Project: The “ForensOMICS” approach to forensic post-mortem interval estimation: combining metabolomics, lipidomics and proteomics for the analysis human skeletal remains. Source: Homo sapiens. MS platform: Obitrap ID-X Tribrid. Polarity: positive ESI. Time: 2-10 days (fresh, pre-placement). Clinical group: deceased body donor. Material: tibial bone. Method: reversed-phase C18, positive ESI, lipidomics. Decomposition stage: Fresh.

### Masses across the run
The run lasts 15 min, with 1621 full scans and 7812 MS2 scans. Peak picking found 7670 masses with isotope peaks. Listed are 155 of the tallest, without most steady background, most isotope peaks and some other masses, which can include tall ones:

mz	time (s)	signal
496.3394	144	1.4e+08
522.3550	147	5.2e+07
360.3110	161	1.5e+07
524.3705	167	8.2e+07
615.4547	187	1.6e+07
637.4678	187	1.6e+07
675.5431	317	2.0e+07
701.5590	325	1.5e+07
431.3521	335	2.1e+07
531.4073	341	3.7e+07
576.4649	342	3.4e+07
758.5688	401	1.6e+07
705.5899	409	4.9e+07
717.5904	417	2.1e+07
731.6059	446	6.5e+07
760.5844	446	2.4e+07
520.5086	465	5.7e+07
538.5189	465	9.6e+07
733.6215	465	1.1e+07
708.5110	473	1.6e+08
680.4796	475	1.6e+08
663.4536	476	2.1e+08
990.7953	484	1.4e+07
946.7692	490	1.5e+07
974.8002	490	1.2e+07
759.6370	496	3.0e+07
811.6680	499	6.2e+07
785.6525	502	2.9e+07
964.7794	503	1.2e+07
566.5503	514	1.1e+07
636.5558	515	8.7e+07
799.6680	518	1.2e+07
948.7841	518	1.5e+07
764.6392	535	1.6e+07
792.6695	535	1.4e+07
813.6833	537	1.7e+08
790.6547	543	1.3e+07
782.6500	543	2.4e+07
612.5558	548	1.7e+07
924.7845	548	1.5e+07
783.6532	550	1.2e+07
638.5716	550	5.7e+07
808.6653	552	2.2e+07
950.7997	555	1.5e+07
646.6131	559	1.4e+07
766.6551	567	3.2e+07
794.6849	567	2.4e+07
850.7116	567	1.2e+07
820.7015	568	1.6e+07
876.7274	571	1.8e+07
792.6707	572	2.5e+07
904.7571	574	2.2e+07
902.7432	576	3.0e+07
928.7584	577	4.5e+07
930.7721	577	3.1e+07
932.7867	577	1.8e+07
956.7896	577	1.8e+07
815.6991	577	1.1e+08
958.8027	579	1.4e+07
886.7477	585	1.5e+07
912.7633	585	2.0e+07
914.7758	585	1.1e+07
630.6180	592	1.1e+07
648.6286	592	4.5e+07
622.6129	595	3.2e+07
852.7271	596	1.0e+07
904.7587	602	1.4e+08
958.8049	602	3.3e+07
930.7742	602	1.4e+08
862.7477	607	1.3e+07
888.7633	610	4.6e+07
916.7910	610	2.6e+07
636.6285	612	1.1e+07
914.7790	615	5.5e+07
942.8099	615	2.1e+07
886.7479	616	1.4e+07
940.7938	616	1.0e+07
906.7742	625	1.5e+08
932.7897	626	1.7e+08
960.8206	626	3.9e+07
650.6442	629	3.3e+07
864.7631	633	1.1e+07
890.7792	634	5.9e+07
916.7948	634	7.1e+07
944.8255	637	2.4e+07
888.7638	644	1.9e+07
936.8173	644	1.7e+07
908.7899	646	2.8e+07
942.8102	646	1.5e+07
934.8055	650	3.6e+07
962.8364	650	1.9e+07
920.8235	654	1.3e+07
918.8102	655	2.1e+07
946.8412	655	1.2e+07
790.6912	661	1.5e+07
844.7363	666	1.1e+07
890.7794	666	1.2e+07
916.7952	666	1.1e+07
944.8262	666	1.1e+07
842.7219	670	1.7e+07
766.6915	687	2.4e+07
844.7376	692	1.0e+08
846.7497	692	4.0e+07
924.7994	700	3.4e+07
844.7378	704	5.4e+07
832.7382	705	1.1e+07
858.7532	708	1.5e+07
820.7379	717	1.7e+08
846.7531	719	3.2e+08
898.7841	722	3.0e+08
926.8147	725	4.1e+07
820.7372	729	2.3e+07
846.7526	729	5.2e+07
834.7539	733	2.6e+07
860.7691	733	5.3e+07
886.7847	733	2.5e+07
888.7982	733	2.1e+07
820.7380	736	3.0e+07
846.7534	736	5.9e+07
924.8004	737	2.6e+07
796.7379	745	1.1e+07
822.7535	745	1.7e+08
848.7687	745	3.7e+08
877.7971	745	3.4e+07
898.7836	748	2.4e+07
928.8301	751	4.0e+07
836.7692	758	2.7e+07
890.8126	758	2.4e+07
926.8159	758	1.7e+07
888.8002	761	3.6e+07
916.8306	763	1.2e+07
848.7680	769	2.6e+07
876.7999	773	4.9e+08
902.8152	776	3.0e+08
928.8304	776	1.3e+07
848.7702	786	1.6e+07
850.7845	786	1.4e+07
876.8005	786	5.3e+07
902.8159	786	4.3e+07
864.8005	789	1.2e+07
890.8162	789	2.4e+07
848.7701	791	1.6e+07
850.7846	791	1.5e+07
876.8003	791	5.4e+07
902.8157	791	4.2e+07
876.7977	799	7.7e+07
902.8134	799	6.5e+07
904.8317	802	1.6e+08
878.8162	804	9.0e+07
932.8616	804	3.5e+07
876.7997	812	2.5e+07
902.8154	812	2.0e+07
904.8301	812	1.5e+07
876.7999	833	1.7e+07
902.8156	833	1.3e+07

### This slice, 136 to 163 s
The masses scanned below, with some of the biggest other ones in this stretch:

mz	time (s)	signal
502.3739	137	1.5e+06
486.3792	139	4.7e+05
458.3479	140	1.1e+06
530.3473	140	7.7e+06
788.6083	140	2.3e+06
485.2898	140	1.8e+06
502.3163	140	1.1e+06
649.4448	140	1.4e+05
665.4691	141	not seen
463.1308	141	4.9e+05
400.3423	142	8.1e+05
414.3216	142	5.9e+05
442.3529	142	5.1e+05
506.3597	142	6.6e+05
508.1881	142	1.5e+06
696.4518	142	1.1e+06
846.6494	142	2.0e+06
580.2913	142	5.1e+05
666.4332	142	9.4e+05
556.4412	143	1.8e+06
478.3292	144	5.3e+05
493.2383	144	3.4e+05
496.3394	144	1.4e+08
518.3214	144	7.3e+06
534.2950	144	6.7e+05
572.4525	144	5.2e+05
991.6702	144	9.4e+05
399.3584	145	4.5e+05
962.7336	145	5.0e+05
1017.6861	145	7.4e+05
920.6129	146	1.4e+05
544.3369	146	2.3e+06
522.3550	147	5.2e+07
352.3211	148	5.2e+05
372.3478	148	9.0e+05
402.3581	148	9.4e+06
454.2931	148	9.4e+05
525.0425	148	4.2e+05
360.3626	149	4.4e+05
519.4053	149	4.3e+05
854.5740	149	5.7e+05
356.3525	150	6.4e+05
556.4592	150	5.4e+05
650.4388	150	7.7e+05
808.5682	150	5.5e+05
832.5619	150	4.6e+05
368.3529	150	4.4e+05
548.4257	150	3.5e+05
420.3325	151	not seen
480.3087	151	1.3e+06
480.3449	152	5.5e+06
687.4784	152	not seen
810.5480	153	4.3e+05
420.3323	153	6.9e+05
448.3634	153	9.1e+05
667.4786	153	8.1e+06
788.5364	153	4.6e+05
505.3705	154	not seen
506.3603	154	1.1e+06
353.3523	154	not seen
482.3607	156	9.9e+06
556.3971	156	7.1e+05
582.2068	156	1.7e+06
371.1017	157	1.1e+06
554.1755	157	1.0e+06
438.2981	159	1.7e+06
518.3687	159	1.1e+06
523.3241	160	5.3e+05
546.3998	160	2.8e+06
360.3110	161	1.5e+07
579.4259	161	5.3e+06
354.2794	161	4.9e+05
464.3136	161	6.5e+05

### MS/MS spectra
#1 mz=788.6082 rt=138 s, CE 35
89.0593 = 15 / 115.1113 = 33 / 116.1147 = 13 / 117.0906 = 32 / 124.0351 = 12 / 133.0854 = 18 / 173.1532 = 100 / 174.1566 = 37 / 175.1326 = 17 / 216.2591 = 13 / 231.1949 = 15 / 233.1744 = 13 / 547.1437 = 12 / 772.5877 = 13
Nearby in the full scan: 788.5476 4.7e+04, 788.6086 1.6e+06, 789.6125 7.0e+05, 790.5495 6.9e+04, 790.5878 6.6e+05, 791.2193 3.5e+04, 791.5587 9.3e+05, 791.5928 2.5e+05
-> Ion formula probably C40H86NO13+. This scan alone may not settle the call. (p = 0.71).
Structure candidates for C40H82O13 [M+NH4]+, most likely first:
- CCCCCCCCCCCCCCCCOCCOCCOCCOCCOCCOCCOCCOCCOCCOCCOCCOCCO: 0.18
- CCCCCCCCCCOCCOCCOCCOCCOCCOCCOCCOCCOCCOCCOCCOCCOCCCCCC: 0.03
- something else: 0.79
Peaks:
- 89.0593 C4H9O2+
- 115.1113 C7H15O+
- 117.0906 C6H13O2+
- 133.0854 C6H13O3+
- 173.1532 C10H21O2+
- 175.1326 C9H19O3+
- 231.1949 C13H27O3+
- 233.1744 C12H25O4+

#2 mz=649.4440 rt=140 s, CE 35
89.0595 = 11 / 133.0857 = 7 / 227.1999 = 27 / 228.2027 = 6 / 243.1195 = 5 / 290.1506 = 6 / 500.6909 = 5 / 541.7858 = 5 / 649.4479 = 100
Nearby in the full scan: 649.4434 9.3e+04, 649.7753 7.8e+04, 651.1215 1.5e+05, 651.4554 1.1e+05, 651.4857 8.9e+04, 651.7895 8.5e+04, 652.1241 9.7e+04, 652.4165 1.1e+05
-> Low-mass fragments fit 133.0857 C6H13O3+, 89.0595 C4H9O2+. Often a marker: 133.0857 (polyethylene glycol unit), 89.0595 (polyethylene glycol unit); isomers are possible.

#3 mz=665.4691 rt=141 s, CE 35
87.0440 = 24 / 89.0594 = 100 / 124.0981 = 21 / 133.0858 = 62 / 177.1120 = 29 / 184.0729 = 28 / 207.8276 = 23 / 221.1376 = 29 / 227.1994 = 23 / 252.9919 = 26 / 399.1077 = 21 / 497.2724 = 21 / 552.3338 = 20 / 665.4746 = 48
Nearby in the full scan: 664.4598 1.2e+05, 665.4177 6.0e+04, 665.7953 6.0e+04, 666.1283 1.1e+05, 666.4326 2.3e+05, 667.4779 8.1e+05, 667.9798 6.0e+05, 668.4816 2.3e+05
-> Low-mass fragments fit 133.0858 C6H13O3+, 89.0594 C4H9O2+, 87.0440 C4H7O2+. Often a marker: 133.0858 (polyethylene glycol unit), 89.0594 (polyethylene glycol unit); isomers are possible.

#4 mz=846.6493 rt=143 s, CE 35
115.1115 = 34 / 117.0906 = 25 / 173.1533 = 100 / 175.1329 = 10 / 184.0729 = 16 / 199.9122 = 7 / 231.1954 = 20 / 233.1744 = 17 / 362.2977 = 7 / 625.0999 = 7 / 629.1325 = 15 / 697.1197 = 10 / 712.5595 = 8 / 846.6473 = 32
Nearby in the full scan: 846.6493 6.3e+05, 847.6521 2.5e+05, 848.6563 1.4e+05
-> Likely formula C43H88O14 ([M+NH4]+, ion C43H92NO14+). (p = 0.80). Class: Organooxygen compounds.
Structure candidates for C43H88O14 [M+NH4]+, most likely first:
- CCCCOCC(C)OCC(C)OCC(C)OCC(C)OCC(C)OCC(C)OCC(C)OCC(C)OCC(C)OCC(C)OCC(C)OCC(C)OCC(C)O (in silico): 0.17
- CCCCOC(C)COC(C)COC(C)COC(C)COC(C)COC(C)COC(C)COC(C)COC(C)COC(C)COC(C)COC(C)COC(C)CO: 0.09
- something else: 0.74
Peaks:
- 115.1115 C7H15O+
- 117.0906 C6H13O2+
- 173.1533 C10H21O2+
- 175.1329 C9H19O3+
- 231.1954 C13H27O3+
- 233.1744 C12H25O4+
- 846.6473 precursor

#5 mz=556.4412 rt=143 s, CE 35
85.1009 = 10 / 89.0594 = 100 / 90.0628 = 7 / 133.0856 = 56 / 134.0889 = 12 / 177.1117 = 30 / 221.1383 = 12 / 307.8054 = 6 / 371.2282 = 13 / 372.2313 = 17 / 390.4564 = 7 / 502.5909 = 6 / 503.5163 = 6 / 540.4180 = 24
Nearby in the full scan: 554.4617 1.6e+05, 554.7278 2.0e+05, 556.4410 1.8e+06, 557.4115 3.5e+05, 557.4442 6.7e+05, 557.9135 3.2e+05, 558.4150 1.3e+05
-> Tentatively Octaethylene glycol monododecyl ether, CCCCCCCCCCCCOCCOCCOCCOCCOCCOCCOCCOCCO or a related isomer (C28H58O9, [M+NH4]+). (p = 0.52). Class: Organooxygen compounds.
Structure candidates for C28H58O9 [M+NH4]+, most likely first:
- Octaethylene glycol monododecyl ether, CCCCCCCCCCCCOCCOCCOCCOCCOCCOCCOCCOCCO: 0.41
- something else: 0.59
Peaks:
- 85.1009 C6H13+
- 89.0594 C4H9O2+
- 133.0856 C6H13O3+
- 177.1117 C8H17O4+
- 221.1383 C10H21O5+

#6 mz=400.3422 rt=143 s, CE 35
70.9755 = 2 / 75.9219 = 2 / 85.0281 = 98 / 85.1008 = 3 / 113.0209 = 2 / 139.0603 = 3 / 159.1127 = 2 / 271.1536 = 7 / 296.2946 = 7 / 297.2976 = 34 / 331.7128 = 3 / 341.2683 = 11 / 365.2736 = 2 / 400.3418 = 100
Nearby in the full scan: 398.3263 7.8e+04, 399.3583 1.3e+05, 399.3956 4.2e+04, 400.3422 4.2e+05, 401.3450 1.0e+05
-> Ion formula C23H46NO4+; adduct and structure open. (p = 0.97). Class: Fatty Acyls. This scan alone may not settle the call.
Peaks:
- 85.0281 C4H5O2+
- 296.2946 C19H38NO+ (loss of C4H8O3)
- 341.2683 C20H37O4+ (loss of C3H9N)
- 400.3418 precursor

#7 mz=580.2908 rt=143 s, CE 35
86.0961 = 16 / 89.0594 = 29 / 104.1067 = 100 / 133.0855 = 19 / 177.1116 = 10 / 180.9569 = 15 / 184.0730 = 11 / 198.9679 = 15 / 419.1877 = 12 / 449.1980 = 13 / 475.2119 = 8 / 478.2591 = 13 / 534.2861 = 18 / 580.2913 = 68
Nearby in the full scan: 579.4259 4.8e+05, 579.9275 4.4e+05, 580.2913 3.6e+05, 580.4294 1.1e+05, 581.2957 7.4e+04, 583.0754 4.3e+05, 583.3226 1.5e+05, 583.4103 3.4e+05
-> Low-mass fragments fit 133.0855 C6H13O3+, 104.1067 C5H14NO+, 89.0594 C4H9O2+, 86.0961 C5H12N+. Often a marker: 133.0855 (polyethylene glycol unit), 104.1067 (choline), 89.0594 (polyethylene glycol unit); isomers are possible. The spectrum may be mixed.

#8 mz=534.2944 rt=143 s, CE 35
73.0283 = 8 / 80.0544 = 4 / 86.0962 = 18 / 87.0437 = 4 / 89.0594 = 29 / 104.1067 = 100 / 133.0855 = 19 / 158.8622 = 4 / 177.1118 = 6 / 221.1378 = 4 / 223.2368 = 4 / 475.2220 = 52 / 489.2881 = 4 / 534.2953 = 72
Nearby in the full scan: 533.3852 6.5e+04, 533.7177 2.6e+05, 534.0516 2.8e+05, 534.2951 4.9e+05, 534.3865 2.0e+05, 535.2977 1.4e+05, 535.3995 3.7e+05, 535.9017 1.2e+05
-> A weak lead: LPC 16:0, C24H50NO7P, [M+K]+. This ion alone may not settle the call. (p = 0.61) The spectrum may be mixed.
Peaks:
- 73.0283 C3H5O2+
- 86.0962 C5H12N+
- 104.1067 C5H14NO+
- 475.2220 C21H41KO7P+ (loss of C3H9N)
- 534.2953 precursor

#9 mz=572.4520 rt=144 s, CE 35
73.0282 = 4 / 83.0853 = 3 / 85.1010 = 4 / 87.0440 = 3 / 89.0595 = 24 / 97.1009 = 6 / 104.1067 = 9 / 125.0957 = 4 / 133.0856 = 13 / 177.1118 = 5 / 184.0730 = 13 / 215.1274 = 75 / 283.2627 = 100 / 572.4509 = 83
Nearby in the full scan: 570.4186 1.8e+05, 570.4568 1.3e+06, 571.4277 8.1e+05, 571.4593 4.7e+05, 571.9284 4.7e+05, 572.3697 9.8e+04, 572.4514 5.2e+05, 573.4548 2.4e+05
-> Ion formula probably C32H62NO7+. (p = 0.67) The spectrum may be mixed.
Structure candidates for C32H62NO7 [M]+, most likely first:
- CCCCCCCCCCCCCCCC(=O)OCC[N+](C)(CCO)CCOC(=O)CCCCCCCC(=O)O (in silico): 0.14
- something else: 0.86
Peaks:
- 97.1009 C7H13+
- 104.1067 C5H14NO+
- 215.1274 C11H19O4+
- 283.2627 C18H35O2+
- 572.4509 precursor

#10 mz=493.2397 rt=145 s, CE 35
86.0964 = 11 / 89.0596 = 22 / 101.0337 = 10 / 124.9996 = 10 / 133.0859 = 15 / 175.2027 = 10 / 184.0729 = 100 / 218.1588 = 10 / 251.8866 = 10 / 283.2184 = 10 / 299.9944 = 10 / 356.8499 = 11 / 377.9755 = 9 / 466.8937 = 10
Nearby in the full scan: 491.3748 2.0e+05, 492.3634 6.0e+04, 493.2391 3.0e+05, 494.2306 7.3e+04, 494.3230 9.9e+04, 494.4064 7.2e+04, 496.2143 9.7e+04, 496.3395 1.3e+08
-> Low-mass fragments fit 133.0859 C6H13O3+, 101.0337 C3H5N2O2+, 89.0596 C4H9O2+, 86.0964 C5H12N+. Often a marker: 89.0596 (polyethylene glycol unit); isomers are possible.

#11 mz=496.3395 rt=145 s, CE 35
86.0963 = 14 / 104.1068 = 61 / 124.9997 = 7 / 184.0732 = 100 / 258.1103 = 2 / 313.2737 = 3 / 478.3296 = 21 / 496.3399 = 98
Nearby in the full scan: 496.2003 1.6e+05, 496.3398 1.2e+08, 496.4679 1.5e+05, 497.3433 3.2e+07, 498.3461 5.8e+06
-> Comes out with scan 8, and together they fit one molecule, C24H50NO7P, as [M+K]+ there and [M+H]+ here. lysophosphatidylcholine; LPC 16:0; C24H50NO7P; [M+H]+. Branching and the place of the chain on the backbone are not determined.
Peaks:
- 86.0963 C5H12N+
- 104.1068 C5H14NO+
- 124.9997 C2H6O4P+
- 184.0732 C5H15NO4P+
- 478.3296 C24H49NO6P+ (loss of H2O)
- 496.3399 precursor

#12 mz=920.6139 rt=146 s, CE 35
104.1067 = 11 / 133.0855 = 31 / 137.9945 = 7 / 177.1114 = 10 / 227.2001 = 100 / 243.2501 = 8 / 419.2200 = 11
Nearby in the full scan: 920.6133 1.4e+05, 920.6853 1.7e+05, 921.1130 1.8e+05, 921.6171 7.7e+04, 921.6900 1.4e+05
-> Low-mass fragments fit 133.0855 C6H13O3+, 104.1067 C5H14NO+. Often a marker: 133.0855 (polyethylene glycol unit); isomers are possible. The spectrum may be mixed.

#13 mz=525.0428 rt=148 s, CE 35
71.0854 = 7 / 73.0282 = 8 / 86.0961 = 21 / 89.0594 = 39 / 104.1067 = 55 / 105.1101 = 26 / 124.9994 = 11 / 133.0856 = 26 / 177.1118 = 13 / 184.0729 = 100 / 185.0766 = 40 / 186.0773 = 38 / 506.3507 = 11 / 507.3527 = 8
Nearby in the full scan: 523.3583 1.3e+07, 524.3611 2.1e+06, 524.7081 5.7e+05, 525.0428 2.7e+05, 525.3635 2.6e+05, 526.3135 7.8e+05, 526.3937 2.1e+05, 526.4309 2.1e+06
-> Low-mass fragments fit 133.0856 C6H13O3+, 104.1067 C5H14NO+, 89.0594 C4H9O2+, 86.0961 C5H12N+, 73.0282 C3H5O2+, 71.0854 C5H11+. Often a marker: 133.0856 (polyethylene glycol unit), 104.1067 (choline), 89.0594 (polyethylene glycol unit); isomers are possible. The spectrum may be mixed.

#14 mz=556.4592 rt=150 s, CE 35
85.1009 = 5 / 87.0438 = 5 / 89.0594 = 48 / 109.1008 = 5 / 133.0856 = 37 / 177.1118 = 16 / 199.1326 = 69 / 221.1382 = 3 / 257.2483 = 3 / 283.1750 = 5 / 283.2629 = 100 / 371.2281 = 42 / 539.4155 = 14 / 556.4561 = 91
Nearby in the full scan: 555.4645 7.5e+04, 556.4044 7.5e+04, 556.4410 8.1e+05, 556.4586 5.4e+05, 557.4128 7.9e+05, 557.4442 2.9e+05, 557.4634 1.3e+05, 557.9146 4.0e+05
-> Low-mass fragments fit 133.0856 C6H13O3+, 89.0594 C4H9O2+. Often a marker: 133.0856 (polyethylene glycol unit), 89.0594 (polyethylene glycol unit); isomers are possible. The spectrum may be mixed.

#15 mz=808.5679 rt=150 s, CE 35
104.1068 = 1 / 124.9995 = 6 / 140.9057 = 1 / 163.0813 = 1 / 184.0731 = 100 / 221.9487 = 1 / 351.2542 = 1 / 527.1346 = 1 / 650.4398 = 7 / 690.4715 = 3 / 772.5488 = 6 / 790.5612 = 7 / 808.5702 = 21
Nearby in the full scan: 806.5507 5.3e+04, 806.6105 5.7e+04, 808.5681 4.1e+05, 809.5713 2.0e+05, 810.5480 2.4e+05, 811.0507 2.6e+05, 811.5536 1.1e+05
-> Likely formula C42H82NO11P ([M+H]+, ion C42H83NO11P+). (p = 0.77). Class: Glycerophospholipids.
Structure candidates for C42H82NO11P [M+H]+, most likely first:
- CCCCCCCCCCCCCCCC(=O)OCC(COP(=O)([O-])OCC[N+](C)(C)C)OC(=O)CCCCCCCC1OOC(CCCCCCCC)O1: 0.44
- something else: 0.56
Peaks:
- 124.9995 C2H6O4P+
- 184.0731 C5H15NO4P+
- 650.4398 C33H65NO9P+ (loss of C9H18O2)
- 772.5488 C42H79NO9P+ (loss of 2 H2O)
- 808.5702 precursor

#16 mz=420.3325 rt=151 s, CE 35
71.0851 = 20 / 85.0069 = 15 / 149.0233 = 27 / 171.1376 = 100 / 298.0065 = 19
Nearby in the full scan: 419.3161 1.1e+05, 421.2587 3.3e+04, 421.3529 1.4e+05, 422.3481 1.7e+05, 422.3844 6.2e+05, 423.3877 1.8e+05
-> Ion formula probably C22H46NO6+. This scan alone may not settle the call. (p = 0.68).
Structure candidates for C22H42O6 [M+NH4]+, most likely first:
- Triethylene glycol bis(2-ethylhexanoate), CCCCC(CC)C(=O)OCCOCCOCCOC(=O)C(CC)CCCC: 0.07
- Span 40, CCCCCCCCCCCCCCCC(=O)OCC(O)C1OCC(O)C1O: 0.04
- something else: 0.89
Peaks:
- 71.0851 C5H11+
- 171.1376 C10H19O2+

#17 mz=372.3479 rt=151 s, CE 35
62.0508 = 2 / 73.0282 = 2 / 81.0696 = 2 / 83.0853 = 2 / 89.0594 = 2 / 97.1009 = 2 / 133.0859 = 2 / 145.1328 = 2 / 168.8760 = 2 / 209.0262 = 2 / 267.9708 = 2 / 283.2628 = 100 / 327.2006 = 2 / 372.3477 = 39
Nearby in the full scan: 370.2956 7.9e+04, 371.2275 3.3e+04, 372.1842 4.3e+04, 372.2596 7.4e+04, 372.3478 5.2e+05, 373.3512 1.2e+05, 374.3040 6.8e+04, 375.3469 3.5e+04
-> Tentatively 2-hexadecanoyloxyethyl-(2-hydroxyethyl)-dimethylazanium, CCCCCCCCCCCCCCCC(=O)OCC[N+](C)(C)CCO or a related isomer (C22H46NO3, [M]+). (p = 0.67).
Peaks:
- 283.2628 C18H35O2+ (loss of C4H11NO)
- 372.3477 precursor

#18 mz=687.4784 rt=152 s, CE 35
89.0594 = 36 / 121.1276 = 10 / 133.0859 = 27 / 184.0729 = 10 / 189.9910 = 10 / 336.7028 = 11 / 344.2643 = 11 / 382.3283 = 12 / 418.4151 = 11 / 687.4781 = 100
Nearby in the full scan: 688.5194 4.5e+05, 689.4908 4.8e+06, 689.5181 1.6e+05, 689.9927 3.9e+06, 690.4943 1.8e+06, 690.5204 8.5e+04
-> Likely formula C39H68O8 ([M+Na]+, ion C39H68NaO8+). This scan alone may not settle the call. (p = 0.79)

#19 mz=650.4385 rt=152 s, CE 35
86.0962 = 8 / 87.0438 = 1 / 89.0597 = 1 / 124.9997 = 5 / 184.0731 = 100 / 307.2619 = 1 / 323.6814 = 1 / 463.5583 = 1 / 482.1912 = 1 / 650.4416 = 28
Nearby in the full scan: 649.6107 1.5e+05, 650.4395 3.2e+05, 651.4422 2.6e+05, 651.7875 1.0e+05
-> Low-mass fragments fit 86.0962 C5H12N+.

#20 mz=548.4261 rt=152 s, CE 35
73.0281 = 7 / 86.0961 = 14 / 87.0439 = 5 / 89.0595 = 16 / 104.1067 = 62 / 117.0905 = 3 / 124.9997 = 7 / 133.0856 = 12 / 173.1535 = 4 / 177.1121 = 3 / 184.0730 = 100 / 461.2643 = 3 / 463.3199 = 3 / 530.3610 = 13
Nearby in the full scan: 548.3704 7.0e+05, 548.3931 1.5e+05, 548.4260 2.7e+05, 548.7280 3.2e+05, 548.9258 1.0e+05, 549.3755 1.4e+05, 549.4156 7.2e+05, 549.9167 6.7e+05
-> Low-mass fragments fit 133.0856 C6H13O3+, 104.1067 C5H14NO+, 89.0595 C4H9O2+, 86.0961 C5H12N+, 73.0281 C3H5O2+. Often a marker: 104.1067 (choline), 89.0595 (polyethylene glycol unit); isomers are possible. The spectrum may be mixed.

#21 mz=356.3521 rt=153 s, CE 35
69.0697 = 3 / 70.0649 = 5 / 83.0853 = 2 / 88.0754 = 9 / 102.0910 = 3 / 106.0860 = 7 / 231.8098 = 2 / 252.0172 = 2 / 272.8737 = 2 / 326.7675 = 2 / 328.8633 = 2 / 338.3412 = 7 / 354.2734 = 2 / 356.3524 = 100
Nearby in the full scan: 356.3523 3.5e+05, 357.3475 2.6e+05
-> Tentatively n-oleyldiethanolamine, CCCCCCCCC=CCCCCCCCCN(CCO)CCO or a related isomer (C22H45NO2, [M+H]+). (p = 0.68).
Peaks:
- 69.0697 C5H9+
- 70.0649 C4H8N+
- 83.0853 C6H11+
- 88.0754 C4H10NO+
- 102.0910 C5H12NO+
- 106.0860 C4H12NO2+
- 338.3412 C22H44NO+ (loss of H2O)
- 356.3524 precursor

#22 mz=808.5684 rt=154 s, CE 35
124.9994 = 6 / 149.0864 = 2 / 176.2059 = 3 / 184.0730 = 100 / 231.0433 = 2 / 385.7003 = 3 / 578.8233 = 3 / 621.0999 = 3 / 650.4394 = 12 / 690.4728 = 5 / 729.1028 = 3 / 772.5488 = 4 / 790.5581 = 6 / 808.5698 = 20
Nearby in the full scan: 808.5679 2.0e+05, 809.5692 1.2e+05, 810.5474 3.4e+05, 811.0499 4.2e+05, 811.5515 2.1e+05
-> Likely formula C42H82NO11P ([M+H]+, ion C42H83NO11P+). (p = 0.76). Class: Glycerophospholipids.
Structure candidates for C42H82NO11P [M+H]+, most likely first:
- CCCCCCCCCCCCCCCC(=O)OCC(COP(=O)([O-])OCC[N+](C)(C)C)OC(=O)CCCCCCCC1OOC(CCCCCCCC)O1: 0.44
- something else: 0.56
Peaks:
- 124.9994 C2H6O4P+
- 184.0730 C5H15NO4P+
- 650.4394 C33H65NO9P+ (loss of C9H18O2)
- 790.5581 C42H81NO10P+ (loss of H2O)
- 808.5698 precursor

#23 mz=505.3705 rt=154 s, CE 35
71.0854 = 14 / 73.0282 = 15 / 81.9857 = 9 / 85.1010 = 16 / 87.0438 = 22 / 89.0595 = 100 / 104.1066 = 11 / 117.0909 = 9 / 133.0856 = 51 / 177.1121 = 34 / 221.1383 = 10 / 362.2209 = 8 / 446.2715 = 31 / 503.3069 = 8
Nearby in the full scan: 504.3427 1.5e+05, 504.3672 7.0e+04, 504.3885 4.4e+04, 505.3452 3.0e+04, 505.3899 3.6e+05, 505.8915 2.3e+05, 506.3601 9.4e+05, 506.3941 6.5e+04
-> Low-mass fragments fit 133.0856 C6H13O3+, 117.0909 C6H13O2+, 104.1066 C5H14NO+, 89.0595 C4H9O2+, 87.0438 C4H7O2+, 85.1010 C6H13+, 73.0282 C3H5O2+, 71.0854 C5H11+. Often a marker: 133.0856 (polyethylene glycol unit), 89.0595 (polyethylene glycol unit); isomers are possible.

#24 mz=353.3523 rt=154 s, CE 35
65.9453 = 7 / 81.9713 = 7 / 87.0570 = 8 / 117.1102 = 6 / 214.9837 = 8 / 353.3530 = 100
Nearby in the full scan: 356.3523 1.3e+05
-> Ion formula C22H45N2O+; adduct and structure open. This scan alone may not settle the call.

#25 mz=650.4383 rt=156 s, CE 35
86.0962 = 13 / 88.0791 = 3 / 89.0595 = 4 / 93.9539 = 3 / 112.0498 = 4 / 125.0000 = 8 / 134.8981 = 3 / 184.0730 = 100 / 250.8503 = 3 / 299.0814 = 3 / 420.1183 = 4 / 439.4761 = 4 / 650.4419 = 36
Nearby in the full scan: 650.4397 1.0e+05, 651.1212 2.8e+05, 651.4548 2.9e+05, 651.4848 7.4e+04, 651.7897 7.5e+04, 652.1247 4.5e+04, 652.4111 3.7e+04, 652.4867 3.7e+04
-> Appears at about the same time as scan 22, which has this ion among its fragments, so it may be a piece broken off in the ion source. Without that clue: A weak lead: PC 25:1;O, C33H65NO9P, [M]+. (p = 0.68).
Peaks:
- 86.0962 C5H12N+
- 125.0000 C2H6O4P+
- 184.0730 C5H15NO4P+
- 650.4419 precursor

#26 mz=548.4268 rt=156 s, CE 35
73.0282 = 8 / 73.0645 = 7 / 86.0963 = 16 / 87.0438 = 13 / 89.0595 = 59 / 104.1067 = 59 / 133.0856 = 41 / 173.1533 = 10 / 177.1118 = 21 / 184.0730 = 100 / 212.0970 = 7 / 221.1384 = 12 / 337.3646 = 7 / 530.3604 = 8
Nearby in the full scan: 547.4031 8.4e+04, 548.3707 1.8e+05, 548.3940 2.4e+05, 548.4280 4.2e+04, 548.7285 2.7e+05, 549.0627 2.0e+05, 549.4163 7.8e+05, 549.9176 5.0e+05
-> Low-mass fragments fit 173.1533 C10H21O2+, 133.0856 C6H13O3+, 104.1067 C5H14NO+, 89.0595 C4H9O2+, 87.0438 C4H7O2+, 86.0963 C5H12N+, 73.0645 C4H9O+, 73.0282 C3H5O2+. Often a marker: 133.0856 (polyethylene glycol unit), 104.1067 (choline), 89.0595 (polyethylene glycol unit); isomers are possible. The spectrum may be mixed.

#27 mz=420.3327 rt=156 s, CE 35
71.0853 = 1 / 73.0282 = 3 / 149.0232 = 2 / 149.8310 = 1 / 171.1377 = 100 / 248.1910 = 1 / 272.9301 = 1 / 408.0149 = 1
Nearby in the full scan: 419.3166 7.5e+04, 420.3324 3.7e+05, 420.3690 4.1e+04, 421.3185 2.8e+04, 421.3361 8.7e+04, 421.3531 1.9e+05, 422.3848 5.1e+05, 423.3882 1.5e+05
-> Tentatively Triethylene glycol bis(2-ethylhexanoate), CCCCC(CC)C(=O)OCCOCCOCCOC(=O)C(CC)CCCC (C22H42O6, [M+NH4]+). (p = 0.60).
Structure candidates for C22H42O6 [M+NH4]+, most likely first:
- Triethylene glycol bis(2-ethylhexanoate), CCCCC(CC)C(=O)OCCOCCOCCOC(=O)C(CC)CCCC: 0.60
- something else: 0.40
Peaks:
- 171.1377 C10H19O2+

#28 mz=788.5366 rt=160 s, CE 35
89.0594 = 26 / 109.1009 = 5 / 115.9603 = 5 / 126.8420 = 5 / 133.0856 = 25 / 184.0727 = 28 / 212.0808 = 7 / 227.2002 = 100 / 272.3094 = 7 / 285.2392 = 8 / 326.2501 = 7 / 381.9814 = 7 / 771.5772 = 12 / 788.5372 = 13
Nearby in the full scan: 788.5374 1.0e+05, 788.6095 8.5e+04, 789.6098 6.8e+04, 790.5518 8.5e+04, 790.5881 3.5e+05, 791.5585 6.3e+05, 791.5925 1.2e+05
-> Likely formula C38H74O15 ([M+NH4]+, ion C38H78NO15+). (p = 0.70).
Structure candidates for C38H74O15 [M+NH4]+, most likely first:
- CCCCCCCCCCCC(=O)OCCOCCOCCOCCOCCOCCOCCOCCOCCOCCOCCOCCOC(C)=O: 0.13
- CCCCCCCCCCCC(=O)OCCOCCOCCOCCOCCOCCOCCOCCOCCOCCOCCOCCC(=O)OC: 0.06
- something else: 0.81
Peaks:
- 89.0594 C4H9O2+
- 109.1009 C8H13+
- 133.0856 C6H13O3+
- 227.2002 C14H27O2+
- 788.5372 precursor

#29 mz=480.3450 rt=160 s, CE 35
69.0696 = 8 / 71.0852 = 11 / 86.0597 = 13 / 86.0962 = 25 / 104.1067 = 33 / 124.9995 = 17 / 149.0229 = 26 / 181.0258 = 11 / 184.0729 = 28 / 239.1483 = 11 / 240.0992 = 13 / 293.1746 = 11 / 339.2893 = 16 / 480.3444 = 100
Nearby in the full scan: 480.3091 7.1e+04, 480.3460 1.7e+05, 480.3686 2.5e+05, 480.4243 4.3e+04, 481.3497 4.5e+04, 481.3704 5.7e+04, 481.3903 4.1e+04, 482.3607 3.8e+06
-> Likely formula C24H50NO6P ([M+H]+, ion C24H51NO6P+). (p = 0.94) Class: Glycerophospholipids. The spectrum may be mixed.
Peaks:
- 69.0696 C5H9+
- 71.0852 C5H11+
- 86.0597 C4H8NO+
- 86.0962 C5H12N+
- 104.1067 C5H14NO+
- 124.9995 C2H6O4P+
- 149.0229 C8H5O3+
- 181.0258 C5H10O5P+
- 184.0729 C5H15NO4P+
- 240.0992 C8H19NO5P+
- 339.2893 C21H39O3+
- 480.3444 precursor

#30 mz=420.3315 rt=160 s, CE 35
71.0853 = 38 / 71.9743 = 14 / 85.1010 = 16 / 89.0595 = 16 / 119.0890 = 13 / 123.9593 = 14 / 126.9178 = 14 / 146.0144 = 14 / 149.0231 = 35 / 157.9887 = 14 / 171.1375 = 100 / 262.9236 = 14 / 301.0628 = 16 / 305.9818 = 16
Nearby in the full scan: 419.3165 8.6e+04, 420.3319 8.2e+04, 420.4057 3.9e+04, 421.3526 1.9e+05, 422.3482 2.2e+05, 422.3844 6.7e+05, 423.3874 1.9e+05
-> Ion formula probably C22H46NO6+.

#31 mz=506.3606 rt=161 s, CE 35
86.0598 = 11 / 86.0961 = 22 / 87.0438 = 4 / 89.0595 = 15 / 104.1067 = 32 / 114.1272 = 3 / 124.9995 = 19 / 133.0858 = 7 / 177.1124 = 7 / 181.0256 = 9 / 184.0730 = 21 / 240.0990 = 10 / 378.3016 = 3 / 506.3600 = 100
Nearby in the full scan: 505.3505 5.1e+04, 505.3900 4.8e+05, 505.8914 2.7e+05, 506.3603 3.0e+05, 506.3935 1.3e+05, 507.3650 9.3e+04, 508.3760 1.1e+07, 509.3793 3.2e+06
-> Probably LPC O-18:2, C26H52NO6P, as [M+H]+. (p = 0.89) The spectrum may be mixed.
Peaks:
- 86.0598 C4H8NO+
- 86.0961 C5H12N+
- 87.0438 C4H7O2+
- 104.1067 C5H14NO+
- 114.1272 C7H16N+
- 124.9995 C2H6O4P+
- 181.0256 C5H10O5P+
- 184.0730 C5H15NO4P+
- 240.0990 C8H19NO5P+
- 506.3600 precursor

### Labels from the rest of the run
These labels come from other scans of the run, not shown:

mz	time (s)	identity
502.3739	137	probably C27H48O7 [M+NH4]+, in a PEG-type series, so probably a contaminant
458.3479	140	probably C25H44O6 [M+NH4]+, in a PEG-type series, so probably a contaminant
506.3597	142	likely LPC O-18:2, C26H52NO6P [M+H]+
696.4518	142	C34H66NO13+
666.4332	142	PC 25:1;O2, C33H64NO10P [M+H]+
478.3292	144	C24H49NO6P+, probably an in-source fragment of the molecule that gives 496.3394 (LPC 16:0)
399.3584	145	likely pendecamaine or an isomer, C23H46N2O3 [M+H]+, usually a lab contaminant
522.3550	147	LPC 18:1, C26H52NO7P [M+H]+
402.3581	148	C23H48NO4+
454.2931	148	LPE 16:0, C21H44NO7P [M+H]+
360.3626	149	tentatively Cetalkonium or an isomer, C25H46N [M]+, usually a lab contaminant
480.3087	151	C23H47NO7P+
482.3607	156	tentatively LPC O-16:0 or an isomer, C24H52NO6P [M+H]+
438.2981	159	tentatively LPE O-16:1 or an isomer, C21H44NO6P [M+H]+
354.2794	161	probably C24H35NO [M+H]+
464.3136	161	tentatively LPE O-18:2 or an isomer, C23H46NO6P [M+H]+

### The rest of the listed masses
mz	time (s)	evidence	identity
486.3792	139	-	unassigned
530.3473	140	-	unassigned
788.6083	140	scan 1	tentatively C40H86NO13+
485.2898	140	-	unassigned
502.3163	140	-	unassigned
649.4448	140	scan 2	unassigned
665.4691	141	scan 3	unassigned
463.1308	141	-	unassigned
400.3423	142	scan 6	probably C23H46NO4+
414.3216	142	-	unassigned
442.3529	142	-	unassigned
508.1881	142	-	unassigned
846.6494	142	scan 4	probably C43H88O14 [M+NH4]+
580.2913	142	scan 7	unassigned
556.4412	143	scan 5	tentatively Octaethylene glycol monododecyl ether or an isomer, C28H58O9 [M+NH4]+, usually a lab contaminant
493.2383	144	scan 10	unassigned
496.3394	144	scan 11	LPC 16:0, C24H50NO7P [M+H]+
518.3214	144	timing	probably [M+Na]+ of the molecule that gives 496.3394 (LPC 16:0)
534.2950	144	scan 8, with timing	probably [M+K]+ of the molecule that gives 496.3394 (LPC 16:0)
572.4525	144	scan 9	tentatively C32H62NO7+ (the spectrum may be mixed)
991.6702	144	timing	probably [2M+H]+ of the molecule that gives 496.3394 (LPC 16:0)
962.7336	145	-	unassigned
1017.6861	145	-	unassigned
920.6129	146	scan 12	unassigned
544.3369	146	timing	probably [M+Na]+ of the molecule that gives 522.3550 (LPC 18:1)
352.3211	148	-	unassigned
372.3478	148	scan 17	tentatively 2-hexadecanoyloxyethyl-(2-hydroxyethyl)-dimethylazanium or an isomer, C22H46NO3 [M]+
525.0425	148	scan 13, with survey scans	probably an isotope peak of 524.7084
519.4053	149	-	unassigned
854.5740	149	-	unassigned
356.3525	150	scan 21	tentatively n-oleyldiethanolamine or an isomer, C22H45NO2 [M+H]+, usually a lab contaminant
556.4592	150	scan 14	unassigned
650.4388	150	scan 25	tentatively PC 25:1;O, C33H65NO9P [M]+
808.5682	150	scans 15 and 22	probably C42H82NO11P [M+H]+
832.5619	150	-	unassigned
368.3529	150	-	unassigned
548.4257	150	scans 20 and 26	unassigned
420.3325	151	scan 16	tentatively C22H46NO6+ (not in the survey scan, so doubtful)
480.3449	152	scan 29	probably C24H50NO6P [M+H]+ (the spectrum may be mixed)
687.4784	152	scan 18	probably C39H68O8 [M+Na]+ (not in the survey scan, so doubtful)
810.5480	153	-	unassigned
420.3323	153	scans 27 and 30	tentatively Triethylene glycol bis(2-ethylhexanoate), C22H42O6 [M+NH4]+, usually a lab contaminant
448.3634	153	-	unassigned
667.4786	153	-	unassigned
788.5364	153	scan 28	probably C38H74O15 [M+NH4]+
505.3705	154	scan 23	unassigned
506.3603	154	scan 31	likely LPC O-18:2, C26H52NO6P [M+H]+ (the spectrum may be mixed)
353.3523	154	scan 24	probably C22H45N2O+ (not in the survey scan, so doubtful)
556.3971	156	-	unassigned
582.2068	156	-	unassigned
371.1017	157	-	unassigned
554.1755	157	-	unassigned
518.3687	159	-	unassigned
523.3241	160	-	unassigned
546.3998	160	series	likely a PEG-type polymer or detergent, in a series 44.026 Da apart in neutral mass
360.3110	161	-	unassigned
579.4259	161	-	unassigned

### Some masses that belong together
- At 144 s, 5 masses probably come from one molecule, LPC 16:0 (C24H50NO7P): 496.3394 [M+H]+, 518.3214 [M+Na]+, 534.2950 [M+K]+, 991.6702 [2M+H]+ and 478.3292 fragment.
- At 147 s, 2 masses probably come from one molecule, LPC 18:1 (C26H52NO7P): 522.3550 [M+H]+ and 544.3369 [M+Na]+.